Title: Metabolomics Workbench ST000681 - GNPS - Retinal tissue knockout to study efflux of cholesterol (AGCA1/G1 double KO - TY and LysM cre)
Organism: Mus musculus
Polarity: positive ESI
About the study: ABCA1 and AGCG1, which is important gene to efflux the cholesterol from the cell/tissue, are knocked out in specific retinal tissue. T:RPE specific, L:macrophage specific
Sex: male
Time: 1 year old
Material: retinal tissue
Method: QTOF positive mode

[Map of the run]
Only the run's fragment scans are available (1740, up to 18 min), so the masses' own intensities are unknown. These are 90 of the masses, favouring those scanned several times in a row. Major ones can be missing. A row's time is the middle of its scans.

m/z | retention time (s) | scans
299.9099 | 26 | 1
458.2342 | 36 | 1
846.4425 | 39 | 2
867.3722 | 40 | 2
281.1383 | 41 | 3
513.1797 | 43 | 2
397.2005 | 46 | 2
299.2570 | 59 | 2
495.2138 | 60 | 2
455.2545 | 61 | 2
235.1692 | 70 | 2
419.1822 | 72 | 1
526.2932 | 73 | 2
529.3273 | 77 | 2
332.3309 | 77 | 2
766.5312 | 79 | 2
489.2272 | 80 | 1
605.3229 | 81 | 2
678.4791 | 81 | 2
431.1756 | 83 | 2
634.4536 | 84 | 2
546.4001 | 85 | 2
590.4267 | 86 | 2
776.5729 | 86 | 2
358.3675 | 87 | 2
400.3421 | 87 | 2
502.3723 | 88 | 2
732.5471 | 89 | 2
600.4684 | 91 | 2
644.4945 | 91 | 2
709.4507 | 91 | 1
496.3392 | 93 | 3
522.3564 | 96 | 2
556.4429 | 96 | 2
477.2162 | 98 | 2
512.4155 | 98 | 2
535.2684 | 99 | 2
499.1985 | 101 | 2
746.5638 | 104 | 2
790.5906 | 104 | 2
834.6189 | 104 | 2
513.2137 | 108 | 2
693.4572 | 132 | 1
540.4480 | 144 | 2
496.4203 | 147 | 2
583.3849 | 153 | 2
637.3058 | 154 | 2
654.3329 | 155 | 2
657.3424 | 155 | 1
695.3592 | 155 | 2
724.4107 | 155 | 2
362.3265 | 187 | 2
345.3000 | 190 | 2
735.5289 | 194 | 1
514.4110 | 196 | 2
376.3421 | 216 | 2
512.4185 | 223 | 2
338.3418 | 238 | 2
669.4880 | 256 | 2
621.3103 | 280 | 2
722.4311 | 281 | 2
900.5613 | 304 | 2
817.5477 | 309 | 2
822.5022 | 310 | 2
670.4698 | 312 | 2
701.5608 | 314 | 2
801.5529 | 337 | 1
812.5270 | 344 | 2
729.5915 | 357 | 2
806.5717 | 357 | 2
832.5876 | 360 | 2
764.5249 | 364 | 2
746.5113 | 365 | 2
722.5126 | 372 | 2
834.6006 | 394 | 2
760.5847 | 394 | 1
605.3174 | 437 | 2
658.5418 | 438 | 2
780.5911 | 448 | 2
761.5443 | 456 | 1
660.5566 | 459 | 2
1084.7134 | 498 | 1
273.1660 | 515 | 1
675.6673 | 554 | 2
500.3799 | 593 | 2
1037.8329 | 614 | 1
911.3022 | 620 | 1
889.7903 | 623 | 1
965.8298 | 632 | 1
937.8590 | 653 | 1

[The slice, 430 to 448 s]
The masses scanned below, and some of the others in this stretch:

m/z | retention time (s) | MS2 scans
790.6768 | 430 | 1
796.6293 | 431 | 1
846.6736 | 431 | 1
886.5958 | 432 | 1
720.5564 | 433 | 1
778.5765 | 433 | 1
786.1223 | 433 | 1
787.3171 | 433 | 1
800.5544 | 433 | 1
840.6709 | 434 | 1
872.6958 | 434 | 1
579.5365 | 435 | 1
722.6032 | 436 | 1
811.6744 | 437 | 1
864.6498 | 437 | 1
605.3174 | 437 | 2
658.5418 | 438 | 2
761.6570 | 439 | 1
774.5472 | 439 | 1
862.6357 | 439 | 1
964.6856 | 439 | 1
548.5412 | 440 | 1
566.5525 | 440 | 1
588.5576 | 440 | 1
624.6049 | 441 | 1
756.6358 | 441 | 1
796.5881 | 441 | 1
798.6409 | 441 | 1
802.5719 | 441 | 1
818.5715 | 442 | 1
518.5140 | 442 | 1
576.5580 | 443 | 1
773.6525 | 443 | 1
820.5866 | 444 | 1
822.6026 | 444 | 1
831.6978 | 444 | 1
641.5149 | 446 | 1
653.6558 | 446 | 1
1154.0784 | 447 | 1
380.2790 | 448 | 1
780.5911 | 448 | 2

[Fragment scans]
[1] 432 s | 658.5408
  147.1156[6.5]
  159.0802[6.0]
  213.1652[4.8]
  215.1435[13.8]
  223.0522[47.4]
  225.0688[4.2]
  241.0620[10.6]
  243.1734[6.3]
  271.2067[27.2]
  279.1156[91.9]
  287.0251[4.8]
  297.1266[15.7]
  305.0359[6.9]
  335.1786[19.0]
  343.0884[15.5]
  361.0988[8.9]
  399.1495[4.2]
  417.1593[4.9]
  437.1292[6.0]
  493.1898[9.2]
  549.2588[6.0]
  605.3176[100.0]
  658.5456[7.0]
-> Ion formula probably C41H72NO5+. A better scan would help confirm this.

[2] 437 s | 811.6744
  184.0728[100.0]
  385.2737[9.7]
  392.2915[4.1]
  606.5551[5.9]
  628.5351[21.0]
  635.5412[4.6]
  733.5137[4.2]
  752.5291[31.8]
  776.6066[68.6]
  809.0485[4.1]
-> The ion is C47H92N2O6P+. A better scan would help confirm this.

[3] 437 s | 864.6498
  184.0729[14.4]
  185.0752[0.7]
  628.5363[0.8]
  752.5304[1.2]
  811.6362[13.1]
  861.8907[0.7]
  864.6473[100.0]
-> PC 42:5, C50H90NO8P, [M+H]+; phosphatidylcholine by its class-specific fragments. Sum composition; the individual chains are not resolved.
Fragment ions:
184.0729 C5H15NO4P+
864.6473 C50H91NO8P+ precursor

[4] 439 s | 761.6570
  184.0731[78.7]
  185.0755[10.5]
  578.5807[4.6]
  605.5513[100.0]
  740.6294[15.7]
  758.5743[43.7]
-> Lipid: SM 38:0;O2 (C43H89N2O6P, [M+H]+). Sum composition; the individual chains are not resolved.
Fragment ions:
184.0731 C5H15NO4P+

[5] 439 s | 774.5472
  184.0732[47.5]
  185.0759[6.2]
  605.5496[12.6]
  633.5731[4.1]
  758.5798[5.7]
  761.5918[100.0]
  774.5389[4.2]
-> Ion formula probably C43H78NNaO7P+. This ion alone may not settle the call.

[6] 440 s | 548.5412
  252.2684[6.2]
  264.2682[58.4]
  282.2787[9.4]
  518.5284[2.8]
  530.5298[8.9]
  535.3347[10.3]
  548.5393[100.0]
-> The ion is C36H70NO2+. Confidence 1.00. Class: Sphingolipids.
Fragment ions:
252.2684 C17H34N+
264.2682 C18H34N+
282.2787 C18H36NO+
518.5284 C35H68NO+ (CH2O lost)
530.5298 C36H68NO+ (H2O lost)
548.5393 C36H70NO2+ precursor

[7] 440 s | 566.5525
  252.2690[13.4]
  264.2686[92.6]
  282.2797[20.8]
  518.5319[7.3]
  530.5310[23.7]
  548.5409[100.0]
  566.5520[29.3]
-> Level 3: Cer 18:1;O2/18:0 | C36H71NO3 | [M+H]+.
Fragment ions:
252.2690 C17H34N+
264.2686 C18H34N+
282.2797 C18H36NO+
518.5319 C35H68NO+ (CH4O2 lost)
530.5310 C36H68NO+ (2 H2O lost)
548.5409 C36H70NO2+ (H2O lost)
566.5520 C36H72NO3+ precursor

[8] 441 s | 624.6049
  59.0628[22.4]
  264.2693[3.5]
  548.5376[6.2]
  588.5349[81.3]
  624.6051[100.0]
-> Reads as inorganic or metal-containing ion. Confidence 0.80.

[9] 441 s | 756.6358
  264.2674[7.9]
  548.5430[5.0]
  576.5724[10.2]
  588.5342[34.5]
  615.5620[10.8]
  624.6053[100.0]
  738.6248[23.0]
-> Probably HexCer 38:1;O2, C44H85NO8, as [M+H]+. Confidence 0.90.
Fragment ions:
264.2674 C18H34N+
548.5430 C36H70NO2+
576.5724 C38H74NO2+
624.6053 C43H78NO+
738.6248 C44H84NO7+ (H2O lost)

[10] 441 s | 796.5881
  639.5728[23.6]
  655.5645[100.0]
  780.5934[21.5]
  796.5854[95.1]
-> phosphatidylethanolamine; PE 40:4; C45H82NO8P; [M+H]+.
Fragment ions:
639.5728 C43H75O3+
655.5645 C43H75O4+
796.5854 C45H83NO8P+ precursor

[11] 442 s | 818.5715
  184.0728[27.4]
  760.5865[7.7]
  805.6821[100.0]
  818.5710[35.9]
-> Appears at about the same time as scan 10, and the two masses fit one molecule, C45H82NO8P, as [M+H]+ there and [M+Na]+ here. The ion is then C45H82NNaO8P+.

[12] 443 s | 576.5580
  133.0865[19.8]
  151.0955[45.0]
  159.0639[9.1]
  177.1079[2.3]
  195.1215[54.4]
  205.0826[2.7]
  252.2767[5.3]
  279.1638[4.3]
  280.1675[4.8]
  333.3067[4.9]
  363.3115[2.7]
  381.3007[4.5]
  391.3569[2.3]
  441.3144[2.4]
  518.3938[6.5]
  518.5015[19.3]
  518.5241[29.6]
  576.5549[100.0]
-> Ion formula probably C34H74NO5+. Confidence 0.58.
Fragment ions:
151.0955 C6H15O4+
195.1215 C8H19O5+
363.3115 C20H43O5+
576.5549 C34H74NO5+ precursor
Structure candidates for C34H70O5 [M+NH4]+, most likely first:
CCCCCCCCCCCCCOCCOCCOCCOCCOCCCCCCCCCCCCC (0.20)
none of these (0.80)

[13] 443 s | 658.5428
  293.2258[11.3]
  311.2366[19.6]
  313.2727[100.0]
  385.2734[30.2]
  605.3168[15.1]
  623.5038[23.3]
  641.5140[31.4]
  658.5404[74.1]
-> Level 3: DG 16:0_22:6 | C41H68O5 | [M+NH4]+.
Fragment ions:
293.2258 C22H29+
311.2366 C22H31O+
313.2727 C19H37O3+
385.2734 C25H37O3+
623.5038 C41H67O4+ (H2O + NH3 lost)
641.5140 C41H69O5+ (NH3 lost)
658.5404 C41H72NO5+ precursor

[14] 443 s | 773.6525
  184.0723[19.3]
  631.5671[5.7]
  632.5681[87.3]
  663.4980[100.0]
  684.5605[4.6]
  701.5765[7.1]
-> Ion formula probably C44H90N2O6P+. A better scan would help confirm this.

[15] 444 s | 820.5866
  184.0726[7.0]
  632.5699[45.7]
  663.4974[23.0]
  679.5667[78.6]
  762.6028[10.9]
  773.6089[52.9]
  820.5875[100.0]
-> The ion is C47H83NO8P+. A better scan would help confirm this.

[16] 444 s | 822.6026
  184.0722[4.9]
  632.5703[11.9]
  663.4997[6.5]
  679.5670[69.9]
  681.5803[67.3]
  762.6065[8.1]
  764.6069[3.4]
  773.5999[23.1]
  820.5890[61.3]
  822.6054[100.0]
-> The ion is C47H85NO8P+. Confidence 0.92. Class: Glycerophospholipids.
Fragment ions:
184.0722 C5H15NO4P+
632.5703 C37H79NO4P+
681.5803 C45H77O4+
822.6054 C47H85NO8P+ precursor

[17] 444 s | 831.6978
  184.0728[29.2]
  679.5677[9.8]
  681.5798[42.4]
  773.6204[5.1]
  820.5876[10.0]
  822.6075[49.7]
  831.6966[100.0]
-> Ion formula probably C47H96N2O7P+. A better scan would help confirm this. Confidence 0.81.
Fragment ions:
184.0728 C5H15NO4P+
773.6204 C43H86N2O7P+ (C4H10 lost)
831.6966 C47H96N2O7P+ precursor

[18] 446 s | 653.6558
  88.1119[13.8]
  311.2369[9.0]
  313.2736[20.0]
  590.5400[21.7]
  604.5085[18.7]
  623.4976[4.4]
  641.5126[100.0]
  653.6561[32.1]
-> Reads as inorganic or metal-containing ion. A better scan would help confirm this. Confidence 0.78.

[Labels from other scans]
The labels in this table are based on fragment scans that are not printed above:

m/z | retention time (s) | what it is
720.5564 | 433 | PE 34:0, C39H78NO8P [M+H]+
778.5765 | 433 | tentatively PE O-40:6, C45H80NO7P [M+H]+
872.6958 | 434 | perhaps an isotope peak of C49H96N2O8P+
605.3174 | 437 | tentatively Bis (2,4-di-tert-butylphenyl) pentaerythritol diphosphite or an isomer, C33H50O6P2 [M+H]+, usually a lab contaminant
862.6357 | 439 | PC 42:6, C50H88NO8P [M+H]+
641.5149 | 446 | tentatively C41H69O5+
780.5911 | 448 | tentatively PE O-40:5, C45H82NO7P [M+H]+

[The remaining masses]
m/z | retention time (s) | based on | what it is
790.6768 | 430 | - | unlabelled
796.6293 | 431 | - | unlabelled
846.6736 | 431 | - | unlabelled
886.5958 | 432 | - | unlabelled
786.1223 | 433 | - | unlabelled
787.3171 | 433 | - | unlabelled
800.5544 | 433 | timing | probably [M+Na]+ of the molecule that gives 778.5765 (tentatively PE O-40:6)
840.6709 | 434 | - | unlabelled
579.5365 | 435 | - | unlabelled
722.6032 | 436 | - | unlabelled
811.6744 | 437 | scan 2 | probably C47H92N2O6P+
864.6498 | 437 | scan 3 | PC 42:5, C50H90NO8P [M+H]+
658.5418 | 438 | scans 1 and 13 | DG 16:0_22:6, C41H68O5 [M+NH4]+
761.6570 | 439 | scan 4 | SM 38:0;O2, C43H89N2O6P [M+H]+
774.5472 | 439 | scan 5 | tentatively C43H78NNaO7P+
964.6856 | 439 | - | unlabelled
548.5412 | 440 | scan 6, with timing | probably [M+H-H2O]+ of the molecule that gives 566.5525 (Cer 18:1;O2/18:0)
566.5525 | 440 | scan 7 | Cer 18:1;O2/18:0, C36H71NO3 [M+H]+
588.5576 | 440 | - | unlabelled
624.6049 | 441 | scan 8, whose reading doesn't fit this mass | unlabelled
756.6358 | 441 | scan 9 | likely HexCer 38:1;O2, C44H85NO8 [M+H]+
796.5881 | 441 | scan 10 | PE 40:4, C45H82NO8P [M+H]+
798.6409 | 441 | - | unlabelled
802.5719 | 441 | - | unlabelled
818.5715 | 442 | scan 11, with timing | probably [M+Na]+ of the molecule that gives 796.5881 (PE 40:4)
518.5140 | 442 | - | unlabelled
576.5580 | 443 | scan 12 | tentatively C34H74NO5+
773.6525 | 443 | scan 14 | tentatively C44H90N2O6P+
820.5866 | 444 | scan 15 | probably C47H83NO8P+
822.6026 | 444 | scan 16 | C47H85NO8P+
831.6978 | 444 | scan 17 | tentatively C47H96N2O7P+
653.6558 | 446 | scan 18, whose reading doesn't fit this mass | unlabelled
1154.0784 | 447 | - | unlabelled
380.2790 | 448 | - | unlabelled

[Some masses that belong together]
- At 433 s, 2 masses probably come from one molecule, tentatively PE O-40:6 (C45H80NO7P): 778.5765 [M+H]+ and 800.5544 [M+Na]+.
- At 440 s, 2 masses probably come from one molecule, Cer 18:1;O2/18:0 (C36H71NO3): 566.5525 [M+H]+ and 548.5412 [M+H-H2O]+.
- At 441 s, 2 masses probably come from one molecule, PE 40:4 (C45H82NO8P): 796.5881 [M+H]+ and 818.5715 [M+Na]+.